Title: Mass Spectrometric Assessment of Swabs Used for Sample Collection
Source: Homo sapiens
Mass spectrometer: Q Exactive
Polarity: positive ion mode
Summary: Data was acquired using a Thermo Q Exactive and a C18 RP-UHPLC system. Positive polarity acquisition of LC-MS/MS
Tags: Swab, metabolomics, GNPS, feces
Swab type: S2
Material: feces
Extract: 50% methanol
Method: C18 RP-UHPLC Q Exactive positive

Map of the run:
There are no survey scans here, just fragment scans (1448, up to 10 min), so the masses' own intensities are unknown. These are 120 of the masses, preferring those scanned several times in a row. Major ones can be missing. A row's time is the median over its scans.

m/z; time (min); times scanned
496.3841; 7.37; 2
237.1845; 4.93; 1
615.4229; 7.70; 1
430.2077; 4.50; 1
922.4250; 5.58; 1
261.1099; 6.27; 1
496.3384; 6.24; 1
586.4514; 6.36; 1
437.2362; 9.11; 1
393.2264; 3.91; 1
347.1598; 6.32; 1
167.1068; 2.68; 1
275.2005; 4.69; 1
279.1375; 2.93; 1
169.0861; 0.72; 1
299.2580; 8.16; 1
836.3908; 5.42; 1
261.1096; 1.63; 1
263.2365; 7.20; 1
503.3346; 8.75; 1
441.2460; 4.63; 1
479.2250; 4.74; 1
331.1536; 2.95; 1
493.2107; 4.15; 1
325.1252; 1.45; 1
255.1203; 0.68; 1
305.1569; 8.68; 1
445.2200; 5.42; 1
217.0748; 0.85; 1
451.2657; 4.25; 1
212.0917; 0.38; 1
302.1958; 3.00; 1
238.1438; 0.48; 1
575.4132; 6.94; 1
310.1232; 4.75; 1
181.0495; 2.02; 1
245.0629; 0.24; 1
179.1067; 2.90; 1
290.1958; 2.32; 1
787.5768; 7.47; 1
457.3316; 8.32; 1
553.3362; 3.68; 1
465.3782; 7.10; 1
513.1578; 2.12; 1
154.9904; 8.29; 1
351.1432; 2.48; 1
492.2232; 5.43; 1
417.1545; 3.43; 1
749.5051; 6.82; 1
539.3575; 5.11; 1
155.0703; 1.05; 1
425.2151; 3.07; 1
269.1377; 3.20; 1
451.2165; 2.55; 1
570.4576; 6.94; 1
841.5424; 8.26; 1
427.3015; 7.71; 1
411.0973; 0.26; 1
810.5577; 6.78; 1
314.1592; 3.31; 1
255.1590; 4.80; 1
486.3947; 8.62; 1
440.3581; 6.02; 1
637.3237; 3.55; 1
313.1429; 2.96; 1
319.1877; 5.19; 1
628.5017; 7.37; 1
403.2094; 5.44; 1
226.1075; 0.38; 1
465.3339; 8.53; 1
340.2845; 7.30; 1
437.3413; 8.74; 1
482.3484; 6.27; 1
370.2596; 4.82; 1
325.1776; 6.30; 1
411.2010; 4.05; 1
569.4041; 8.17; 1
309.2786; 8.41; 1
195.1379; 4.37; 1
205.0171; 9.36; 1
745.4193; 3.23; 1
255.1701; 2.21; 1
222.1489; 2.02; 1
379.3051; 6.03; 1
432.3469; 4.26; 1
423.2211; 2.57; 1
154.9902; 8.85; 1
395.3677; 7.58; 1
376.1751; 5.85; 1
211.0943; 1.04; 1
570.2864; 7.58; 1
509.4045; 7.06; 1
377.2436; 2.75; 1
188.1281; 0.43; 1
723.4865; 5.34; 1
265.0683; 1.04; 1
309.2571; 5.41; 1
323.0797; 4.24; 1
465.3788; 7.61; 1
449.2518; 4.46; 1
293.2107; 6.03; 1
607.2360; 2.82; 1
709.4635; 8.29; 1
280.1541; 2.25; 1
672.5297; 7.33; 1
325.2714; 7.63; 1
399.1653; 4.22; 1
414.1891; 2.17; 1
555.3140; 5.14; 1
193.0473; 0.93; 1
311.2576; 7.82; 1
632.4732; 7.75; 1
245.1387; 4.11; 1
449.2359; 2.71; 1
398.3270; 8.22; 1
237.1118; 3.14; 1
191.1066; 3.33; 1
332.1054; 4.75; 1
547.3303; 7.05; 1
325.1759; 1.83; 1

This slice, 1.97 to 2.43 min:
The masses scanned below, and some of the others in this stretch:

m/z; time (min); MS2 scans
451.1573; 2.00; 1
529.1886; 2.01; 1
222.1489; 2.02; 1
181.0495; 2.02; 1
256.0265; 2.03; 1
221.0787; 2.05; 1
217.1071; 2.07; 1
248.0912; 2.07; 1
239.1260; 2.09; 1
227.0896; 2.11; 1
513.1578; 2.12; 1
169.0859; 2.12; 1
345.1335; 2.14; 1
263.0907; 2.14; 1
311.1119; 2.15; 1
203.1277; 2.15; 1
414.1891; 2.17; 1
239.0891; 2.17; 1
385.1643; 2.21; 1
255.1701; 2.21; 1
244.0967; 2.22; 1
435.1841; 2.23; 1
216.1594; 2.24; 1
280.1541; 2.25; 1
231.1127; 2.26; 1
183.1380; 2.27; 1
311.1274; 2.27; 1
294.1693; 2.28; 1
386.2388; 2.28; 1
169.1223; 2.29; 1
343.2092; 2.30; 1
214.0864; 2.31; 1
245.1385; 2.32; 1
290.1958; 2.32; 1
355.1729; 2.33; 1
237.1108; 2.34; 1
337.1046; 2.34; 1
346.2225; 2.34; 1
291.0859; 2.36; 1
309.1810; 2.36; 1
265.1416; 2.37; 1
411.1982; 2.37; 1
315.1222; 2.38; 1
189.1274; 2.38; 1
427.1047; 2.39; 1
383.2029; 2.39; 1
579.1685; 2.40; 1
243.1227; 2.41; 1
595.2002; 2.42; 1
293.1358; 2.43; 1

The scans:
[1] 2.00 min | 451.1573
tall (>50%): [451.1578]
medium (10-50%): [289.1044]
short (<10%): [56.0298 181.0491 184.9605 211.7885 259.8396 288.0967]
Tentative composition C20H28NaO10+. Estimated probability 0.90.
Peaks:
  181.0491 C9H9O4+
  288.0967 C14H17NaO5+•
  289.1044 C14H18NaO5+
  451.1578 C20H28NaO10+ precursor

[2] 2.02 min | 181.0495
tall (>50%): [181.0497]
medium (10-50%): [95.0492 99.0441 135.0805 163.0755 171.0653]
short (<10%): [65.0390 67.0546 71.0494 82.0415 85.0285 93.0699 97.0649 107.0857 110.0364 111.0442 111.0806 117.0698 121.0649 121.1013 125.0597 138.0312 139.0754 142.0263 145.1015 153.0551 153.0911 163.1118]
Ion formula C9H9O4+; adduct and structure open.

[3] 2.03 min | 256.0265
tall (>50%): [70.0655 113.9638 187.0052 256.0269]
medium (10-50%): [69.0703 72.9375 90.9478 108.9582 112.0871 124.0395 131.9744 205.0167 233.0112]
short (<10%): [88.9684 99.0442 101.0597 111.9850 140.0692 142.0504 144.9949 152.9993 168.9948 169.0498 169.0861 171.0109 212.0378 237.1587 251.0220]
Reads as iron adduct ion (FeC9H14NO4+). Estimated probability 0.73.

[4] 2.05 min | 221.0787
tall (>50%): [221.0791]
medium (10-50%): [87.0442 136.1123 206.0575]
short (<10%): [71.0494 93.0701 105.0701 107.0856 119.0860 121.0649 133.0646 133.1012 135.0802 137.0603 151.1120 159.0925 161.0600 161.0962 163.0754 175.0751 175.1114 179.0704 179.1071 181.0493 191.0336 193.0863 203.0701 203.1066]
Tentative composition C10H14NaO4+. A better scan would help confirm this.

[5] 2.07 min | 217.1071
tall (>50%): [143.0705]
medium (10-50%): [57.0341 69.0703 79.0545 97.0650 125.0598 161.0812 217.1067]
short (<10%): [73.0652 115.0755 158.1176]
Tentative composition C10H17O5+. Estimated probability 0.59.
Peaks:
  57.0341 C3H5O+
  69.0703 C5H9+
  73.0652 C4H9O+
  79.0545 C6H7+
  97.0650 C6H9O+
  115.0755 C6H11O2+
  125.0598 C7H9O2+ (C3H8O3 lost)
  143.0705 C7H11O3+ (C3H6O2 lost)
  161.0812 C7H13O4+ (C3H4O lost)
  217.1067 C10H17O5+ precursor

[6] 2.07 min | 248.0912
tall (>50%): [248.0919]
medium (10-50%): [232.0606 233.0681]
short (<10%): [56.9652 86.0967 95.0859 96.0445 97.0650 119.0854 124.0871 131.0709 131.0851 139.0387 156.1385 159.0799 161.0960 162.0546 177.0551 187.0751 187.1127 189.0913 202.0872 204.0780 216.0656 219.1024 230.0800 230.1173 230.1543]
Tentative composition C13H14NO4+. Estimated probability 0.86.
Peaks:
  95.0859 C7H11+
  96.0445 C5H6NO+
  97.0650 C6H9O+
  119.0854 C9H11+
  131.0851 C10H11+
  139.0387 C7H7O3+
  159.0799 C11H11O+ (C2H3NO3 lost)
  161.0960 C11H13O+ (C2HNO3 lost)
  162.0546 C9H8NO2+ (C4H6O2 lost)
  177.0551 C10H9O3+ (C3H5NO lost)
  187.0751 C12H11O2+ (CH3NO2 lost)
  189.0913 C12H13O2+ (CHNO2 lost)
  202.0872 C12H12NO2+ (CH2O2 lost)
  216.0656 C12H10NO3+ (CH4O lost)
  232.0606 C12H10NO4+ (CH4 lost)
  233.0681 C12H11NO4+•
  248.0919 C13H14NO4+ precursor

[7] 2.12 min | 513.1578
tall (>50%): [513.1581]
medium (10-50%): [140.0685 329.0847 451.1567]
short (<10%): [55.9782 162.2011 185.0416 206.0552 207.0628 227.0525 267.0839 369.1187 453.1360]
Ion C21H30NaO13+, likely [M+Na]+ of C21H30O13; structure open. Estimated probability 0.99. Likely class: Saccharolipids.
Chance of each structure for C21H30O13 [M+Na]+:
  COc1cc(CO)cc(OC)c1OC1OC(COC(=O)CC(C)(O)CC(=O)O)C(O)C(O)C1O (in silico) 0.15
  COc1cc(OC2OC(COC(=O)CC(C)(O)CC(=O)O)C(O)C(O)C2O)cc(OC)c1OC (in silico) 0.06
  something else 0.79
Peaks:
  185.0416 C6H10NaO5+
  206.0552 C9H11NaO4+•
  207.0628 C9H12NaO4+
  227.0525 C8H12NaO6+
  267.0839 C11H16NaO6+
  329.0847 C12H18NaO9+
  369.1187 C17H21O9+
  451.1567 C20H28NaO10+ (CH2O3 lost)
  453.1360 C19H26NaO11+ (C2H4O2 lost)
  513.1581 C21H30NaO13+ precursor

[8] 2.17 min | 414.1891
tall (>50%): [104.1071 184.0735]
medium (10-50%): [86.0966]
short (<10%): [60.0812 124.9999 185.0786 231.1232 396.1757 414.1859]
Tentatively the lipid LPC 8:1;O2 (C16H32NO9P, [M+H]+). Estimated probability 0.68.
Peaks:
  86.0966 C5H12N+
  104.1071 C5H14NO+
  124.9999 C2H6O4P+
  184.0735 C5H15NO4P+
  414.1859 C16H33NO9P+ precursor

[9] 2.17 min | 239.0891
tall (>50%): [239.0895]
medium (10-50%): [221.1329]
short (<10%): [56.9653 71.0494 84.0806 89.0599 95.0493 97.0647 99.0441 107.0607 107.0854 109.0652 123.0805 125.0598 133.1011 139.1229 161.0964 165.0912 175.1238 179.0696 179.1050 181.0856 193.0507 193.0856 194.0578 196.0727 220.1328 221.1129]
Tentative composition C10H16NaO5+. Another ion of the same compound would help confirm this.

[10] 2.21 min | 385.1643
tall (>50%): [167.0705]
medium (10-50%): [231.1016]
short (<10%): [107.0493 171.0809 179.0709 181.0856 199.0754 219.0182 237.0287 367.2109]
Ion C22H25O6+, likely [M+H]+ of C22H24O6; structure open. Estimated probability 0.75.
Peaks:
  107.0493 C7H7O+
  167.0705 C9H11O3+
  171.0809 C12H11O+
  179.0709 C10H11O3+
  181.0856 C10H13O3+
  199.0754 C13H11O2+
  231.1016 C14H15O3+

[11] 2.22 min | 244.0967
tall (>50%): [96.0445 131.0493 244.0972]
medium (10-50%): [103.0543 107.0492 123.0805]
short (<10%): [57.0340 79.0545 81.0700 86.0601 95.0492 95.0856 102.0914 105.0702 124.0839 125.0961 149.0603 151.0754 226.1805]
Tentatively 2-(3-hydroxypyridin-1-ium-1-yl)-3-phenylpropanoate, O=C(O)C(Cc1ccccc1)[n+]1cccc(O)c1 (C14H14NO3, [M]+). Estimated probability 0.64.
Chance of each structure for C14H14NO3 [M]+:
  2-(3-hydroxypyridin-1-ium-1-yl)-3-phenylpropanoate, O=C(O)C(Cc1ccccc1)[n+]1cccc(O)c1 0.64
  something else 0.36
Peaks:
  79.0545 C6H7+
  81.0700 C6H9+
  86.0601 C4H8NO+
  95.0492 C6H7O+
  96.0445 C5H6NO+
  103.0543 C8H7+
  105.0702 C8H9+
  107.0492 C7H7O+
  123.0805 C8H11O+
  131.0493 C9H7O+
  149.0603 C9H9O2+ (C5H5NO lost)
  151.0754 C9H11O2+ (C5H3NO lost)
  244.0972 C14H14NO3+ precursor

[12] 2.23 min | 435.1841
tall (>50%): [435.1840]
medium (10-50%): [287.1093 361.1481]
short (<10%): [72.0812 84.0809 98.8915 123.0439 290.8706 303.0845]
Fragments with one fitting formula: 84.0809 C5H10N+. Tentative formulas, best first: C24H27N4O2S+ 0.35.

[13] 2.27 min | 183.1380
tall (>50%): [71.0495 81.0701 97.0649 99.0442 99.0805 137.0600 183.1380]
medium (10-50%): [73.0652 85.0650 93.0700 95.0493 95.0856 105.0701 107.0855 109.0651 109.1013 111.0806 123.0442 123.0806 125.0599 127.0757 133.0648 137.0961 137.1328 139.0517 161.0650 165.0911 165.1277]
Ion C11H19O2+, likely [M+H]+ of C11H18O2; structure open. Estimated probability 0.81.
Peaks:
  71.0495 C4H7O+
  73.0652 C4H9O+
  81.0701 C6H9+
  85.0650 C5H9O+ (C6H10O lost)
  93.0700 C7H9+ (C4H10O2 lost)
  95.0493 C6H7O+ (C5H12O lost)
  95.0856 C7H11+ (C4H8O2 lost)
  97.0649 C6H9O+ (C5H10O lost)
  99.0442 C5H7O2+ (C6H12 lost)
  99.0805 C6H11O+ (C5H8O lost)
  105.0701 C8H9+
  107.0855 C8H11+ (C3H8O2 lost)
  109.0651 C7H9O+ (C4H10O lost)
  109.1013 C8H13+ (C3H6O2 lost)
  111.0806 C7H11O+ (C4H8O lost)
  123.0806 C8H11O+ (C3H8O lost)
  125.0599 C7H9O2+ (C4H10 lost)
  127.0757 C7H11O2+ (C4H8 lost)
  137.0961 C9H13O+ (C2H6O lost)
  137.1328 C10H17+ (CH2O2 lost)
  165.1277 C11H17O+ (H2O lost)
  183.1380 C11H19O2+ precursor

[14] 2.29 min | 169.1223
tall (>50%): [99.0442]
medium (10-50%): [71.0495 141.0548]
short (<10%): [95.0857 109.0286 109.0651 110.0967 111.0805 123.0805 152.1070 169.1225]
Ion C10H17O2+, likely [M+H]+ of C10H16O2; structure open. Estimated probability 0.86.
Peaks:
  71.0495 C4H7O+ (C6H10O lost)
  95.0857 C7H11+ (C3H6O2 lost)
  99.0442 C5H7O2+ (C5H10 lost)
  109.0651 C7H9O+ (C3H8O lost)
  123.0805 C8H11O+ (C2H6O lost)
  169.1225 C10H17O2+ precursor

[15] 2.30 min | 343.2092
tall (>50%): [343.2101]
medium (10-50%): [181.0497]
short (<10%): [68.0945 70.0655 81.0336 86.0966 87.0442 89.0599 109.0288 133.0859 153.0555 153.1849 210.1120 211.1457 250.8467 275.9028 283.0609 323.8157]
Fragments with one fitting formula: 133.0859 C6H13O3+, 109.0288 C6H5O2+, 89.0599 C4H9O2+, 87.0442 C4H7O2+, 86.0966 C5H12N+, 81.0336 C5H5O+, 70.0655 C4H8N+. Possible markers: 133.0859 (polyethylene glycol unit), 89.0599 (polyethylene glycol unit), 86.0966 (leucine or isoleucine immonium).

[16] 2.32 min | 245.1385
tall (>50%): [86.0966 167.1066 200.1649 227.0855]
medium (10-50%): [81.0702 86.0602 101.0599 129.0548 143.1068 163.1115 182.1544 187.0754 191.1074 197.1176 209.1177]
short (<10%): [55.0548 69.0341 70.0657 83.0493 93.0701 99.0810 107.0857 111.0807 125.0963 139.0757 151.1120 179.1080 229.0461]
Neutral losses: 2 H2O to 209.1177, 3 H2O to 191.1074. Fragments with one fitting formula: 151.1120 C10H15O+, 143.1068 C8H15O2+, 139.0757 C8H11O2+, 129.0548 C6H9O3+, 125.0963 C8H13O+, 111.0807 C7H11O+, 107.0857 C8H11+, 101.0599 C5H9O2+, 99.0810 C6H11O+, 93.0701 C7H9+, 86.0966 C5H12N+, 86.0602 C4H8NO+, 83.0493 C5H7O+, 81.0702 C6H9+, 70.0657 C4H8N+, 69.0341 C4H5O+, 55.0548 C4H7+. Possible markers: 86.0966 (leucine or isoleucine immonium).

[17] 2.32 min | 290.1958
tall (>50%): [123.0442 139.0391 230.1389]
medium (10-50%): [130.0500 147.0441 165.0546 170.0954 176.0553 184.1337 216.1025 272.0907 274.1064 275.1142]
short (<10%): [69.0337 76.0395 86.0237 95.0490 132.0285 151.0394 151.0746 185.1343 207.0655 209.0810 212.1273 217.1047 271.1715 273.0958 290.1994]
Fragments with one fitting formula: 130.0500 C5H8NO3+, 69.0337 C4H5O+.

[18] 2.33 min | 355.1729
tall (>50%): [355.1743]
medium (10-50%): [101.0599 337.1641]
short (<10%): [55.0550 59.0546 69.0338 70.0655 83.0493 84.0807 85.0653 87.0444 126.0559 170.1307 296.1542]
Neutral losses: H2O to 337.1641. Fragments with one fitting formula: 101.0599 C5H9O2+, 87.0444 C4H7O2+, 85.0653 C5H9O+, 84.0807 C5H10N+, 83.0493 C5H7O+, 70.0655 C4H8N+, 69.0338 C4H5O+. Possible markers: 84.0807 (lysine or pipecolate immonium), 70.0655 (proline immonium).

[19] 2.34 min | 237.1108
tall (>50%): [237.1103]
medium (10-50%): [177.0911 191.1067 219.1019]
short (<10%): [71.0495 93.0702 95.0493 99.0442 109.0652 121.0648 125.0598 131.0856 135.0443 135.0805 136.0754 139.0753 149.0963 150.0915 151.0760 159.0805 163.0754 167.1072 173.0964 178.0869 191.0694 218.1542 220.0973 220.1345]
Neutral losses: CH2O2 to 191.1067, C2H4O2 to 177.0911. Fragments with one fitting formula: 167.1072 C10H15O2+, 149.0963 C10H13O+, 135.0805 C9H11O+, 131.0856 C10H11+, 125.0598 C7H9O2+, 121.0648 C8H9O+, 109.0652 C7H9O+, 99.0442 C5H7O2+, 95.0493 C6H7O+, 93.0702 C7H9+, 71.0495 C4H7O+. Tentative formulas, best first: C8H18ClN4O2+ 0.08. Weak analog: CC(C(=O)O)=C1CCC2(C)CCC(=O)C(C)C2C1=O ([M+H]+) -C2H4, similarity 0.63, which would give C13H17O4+.

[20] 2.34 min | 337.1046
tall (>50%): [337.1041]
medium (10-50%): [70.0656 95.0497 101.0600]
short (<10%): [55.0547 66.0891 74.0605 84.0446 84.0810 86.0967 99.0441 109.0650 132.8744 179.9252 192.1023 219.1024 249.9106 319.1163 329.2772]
Fragments with one fitting formula: 109.0650 C7H9O+, 101.0600 C5H9O2+, 99.0441 C5H7O2+, 95.0497 C6H7O+, 86.0967 C5H12N+, 84.0810 C5H10N+, 84.0446 C4H6NO+, 74.0605 C3H8NO+, 70.0656 C4H8N+, 55.0547 C4H7+. Possible markers: 86.0967 (leucine or isoleucine immonium), 84.0810 (lysine or pipecolate immonium), 84.0446 (glutamate or glutamine fragment).

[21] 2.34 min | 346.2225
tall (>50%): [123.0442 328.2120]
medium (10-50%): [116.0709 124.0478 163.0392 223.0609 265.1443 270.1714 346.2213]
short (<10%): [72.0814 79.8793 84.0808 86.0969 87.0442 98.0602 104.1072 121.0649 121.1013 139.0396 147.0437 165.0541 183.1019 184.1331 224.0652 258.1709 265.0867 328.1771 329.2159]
Neutral losses: H2O to 328.2120. Fragments with one fitting formula: 123.0442 C7H7O2+, 116.0709 C5H10NO2+, 86.0969 C5H12N+, 84.0808 C5H10N+.

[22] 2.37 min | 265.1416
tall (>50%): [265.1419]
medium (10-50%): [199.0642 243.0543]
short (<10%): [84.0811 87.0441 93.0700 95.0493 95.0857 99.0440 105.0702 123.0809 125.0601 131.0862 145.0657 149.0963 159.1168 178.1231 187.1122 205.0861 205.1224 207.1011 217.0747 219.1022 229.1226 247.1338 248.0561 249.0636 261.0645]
Fragments with one fitting formula: 159.1168 C12H15+, 149.0963 C10H13O+, 125.0601 C7H9O2+, 123.0809 C8H11O+, 99.0440 C5H7O2+, 95.0857 C7H11+, 95.0493 C6H7O+, 93.0700 C7H9+, 87.0441 C4H7O2+, 84.0811 C5H10N+.

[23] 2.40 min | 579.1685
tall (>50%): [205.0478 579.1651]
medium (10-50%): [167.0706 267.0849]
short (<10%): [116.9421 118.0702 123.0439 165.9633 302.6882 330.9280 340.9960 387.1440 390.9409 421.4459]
Tentative formulas, best first: C25H32NaO14+ 0.58. Top candidate: [M+Na]+ of C25H32O14. Under C25H32NaO14+: assigned product ions: 387.1440 C21H23O7+, 267.0849 C11H16NaO6+, 205.0478 C9H10NaO4+, 167.0706 C9H11O3+, 123.0439 C7H7O2+.

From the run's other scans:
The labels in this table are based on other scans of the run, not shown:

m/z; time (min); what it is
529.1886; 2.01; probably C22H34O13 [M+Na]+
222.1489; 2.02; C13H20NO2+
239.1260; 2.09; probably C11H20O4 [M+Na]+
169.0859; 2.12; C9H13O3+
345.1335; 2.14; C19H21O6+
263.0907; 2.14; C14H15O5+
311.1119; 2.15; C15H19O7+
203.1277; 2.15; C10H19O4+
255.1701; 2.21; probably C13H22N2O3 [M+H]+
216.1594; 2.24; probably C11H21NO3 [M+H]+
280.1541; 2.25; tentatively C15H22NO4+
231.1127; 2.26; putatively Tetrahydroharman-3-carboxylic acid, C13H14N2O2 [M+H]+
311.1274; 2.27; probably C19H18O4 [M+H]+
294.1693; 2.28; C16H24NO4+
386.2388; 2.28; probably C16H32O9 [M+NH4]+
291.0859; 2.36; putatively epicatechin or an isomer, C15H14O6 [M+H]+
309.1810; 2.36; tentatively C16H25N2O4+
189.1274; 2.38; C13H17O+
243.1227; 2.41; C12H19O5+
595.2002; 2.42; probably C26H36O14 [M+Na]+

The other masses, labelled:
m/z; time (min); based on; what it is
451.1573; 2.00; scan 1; tentatively C20H28NaO10+
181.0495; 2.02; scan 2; probably C9H9O4+
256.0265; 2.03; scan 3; probably an iron adduct ion
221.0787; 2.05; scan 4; tentatively C10H14NaO4+
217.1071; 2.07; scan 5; tentatively C10H17O5+
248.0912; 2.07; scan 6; tentatively C13H14NO4+
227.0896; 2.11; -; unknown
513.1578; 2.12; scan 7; probably C21H30O13 [M+Na]+
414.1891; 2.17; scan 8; tentatively LPC 8:1;O2, C16H32NO9P [M+H]+
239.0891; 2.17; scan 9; tentatively C10H16NaO5+
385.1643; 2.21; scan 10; probably C22H24O6 [M+H]+
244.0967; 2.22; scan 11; tentatively 2-(3-hydroxypyridin-1-ium-1-yl)-3-phenylpropanoate, C14H14NO3 [M]+
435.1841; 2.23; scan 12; unknown
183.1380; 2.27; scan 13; probably C11H18O2 [M+H]+
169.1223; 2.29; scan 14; probably C10H16O2 [M+H]+
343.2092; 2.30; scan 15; unknown
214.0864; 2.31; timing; probably [M+H-NH3]+ of the molecule that gives 231.1127 (putatively Tetrahydroharman-3-carboxylic acid)
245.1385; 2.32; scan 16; unknown
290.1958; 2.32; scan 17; unknown
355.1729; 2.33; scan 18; unknown
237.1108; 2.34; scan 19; unknown
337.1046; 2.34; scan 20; unknown
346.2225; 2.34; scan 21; unknown
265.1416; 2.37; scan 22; unknown
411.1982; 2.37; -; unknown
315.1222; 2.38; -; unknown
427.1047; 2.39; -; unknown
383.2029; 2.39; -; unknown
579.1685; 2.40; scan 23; unknown
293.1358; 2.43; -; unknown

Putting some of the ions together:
- At 2.26 min, 2 masses probably come from one molecule, putatively Tetrahydroharman-3-carboxylic acid (C13H14N2O2): 231.1127 [M+H]+ and 214.0864 [M+H-NH3]+.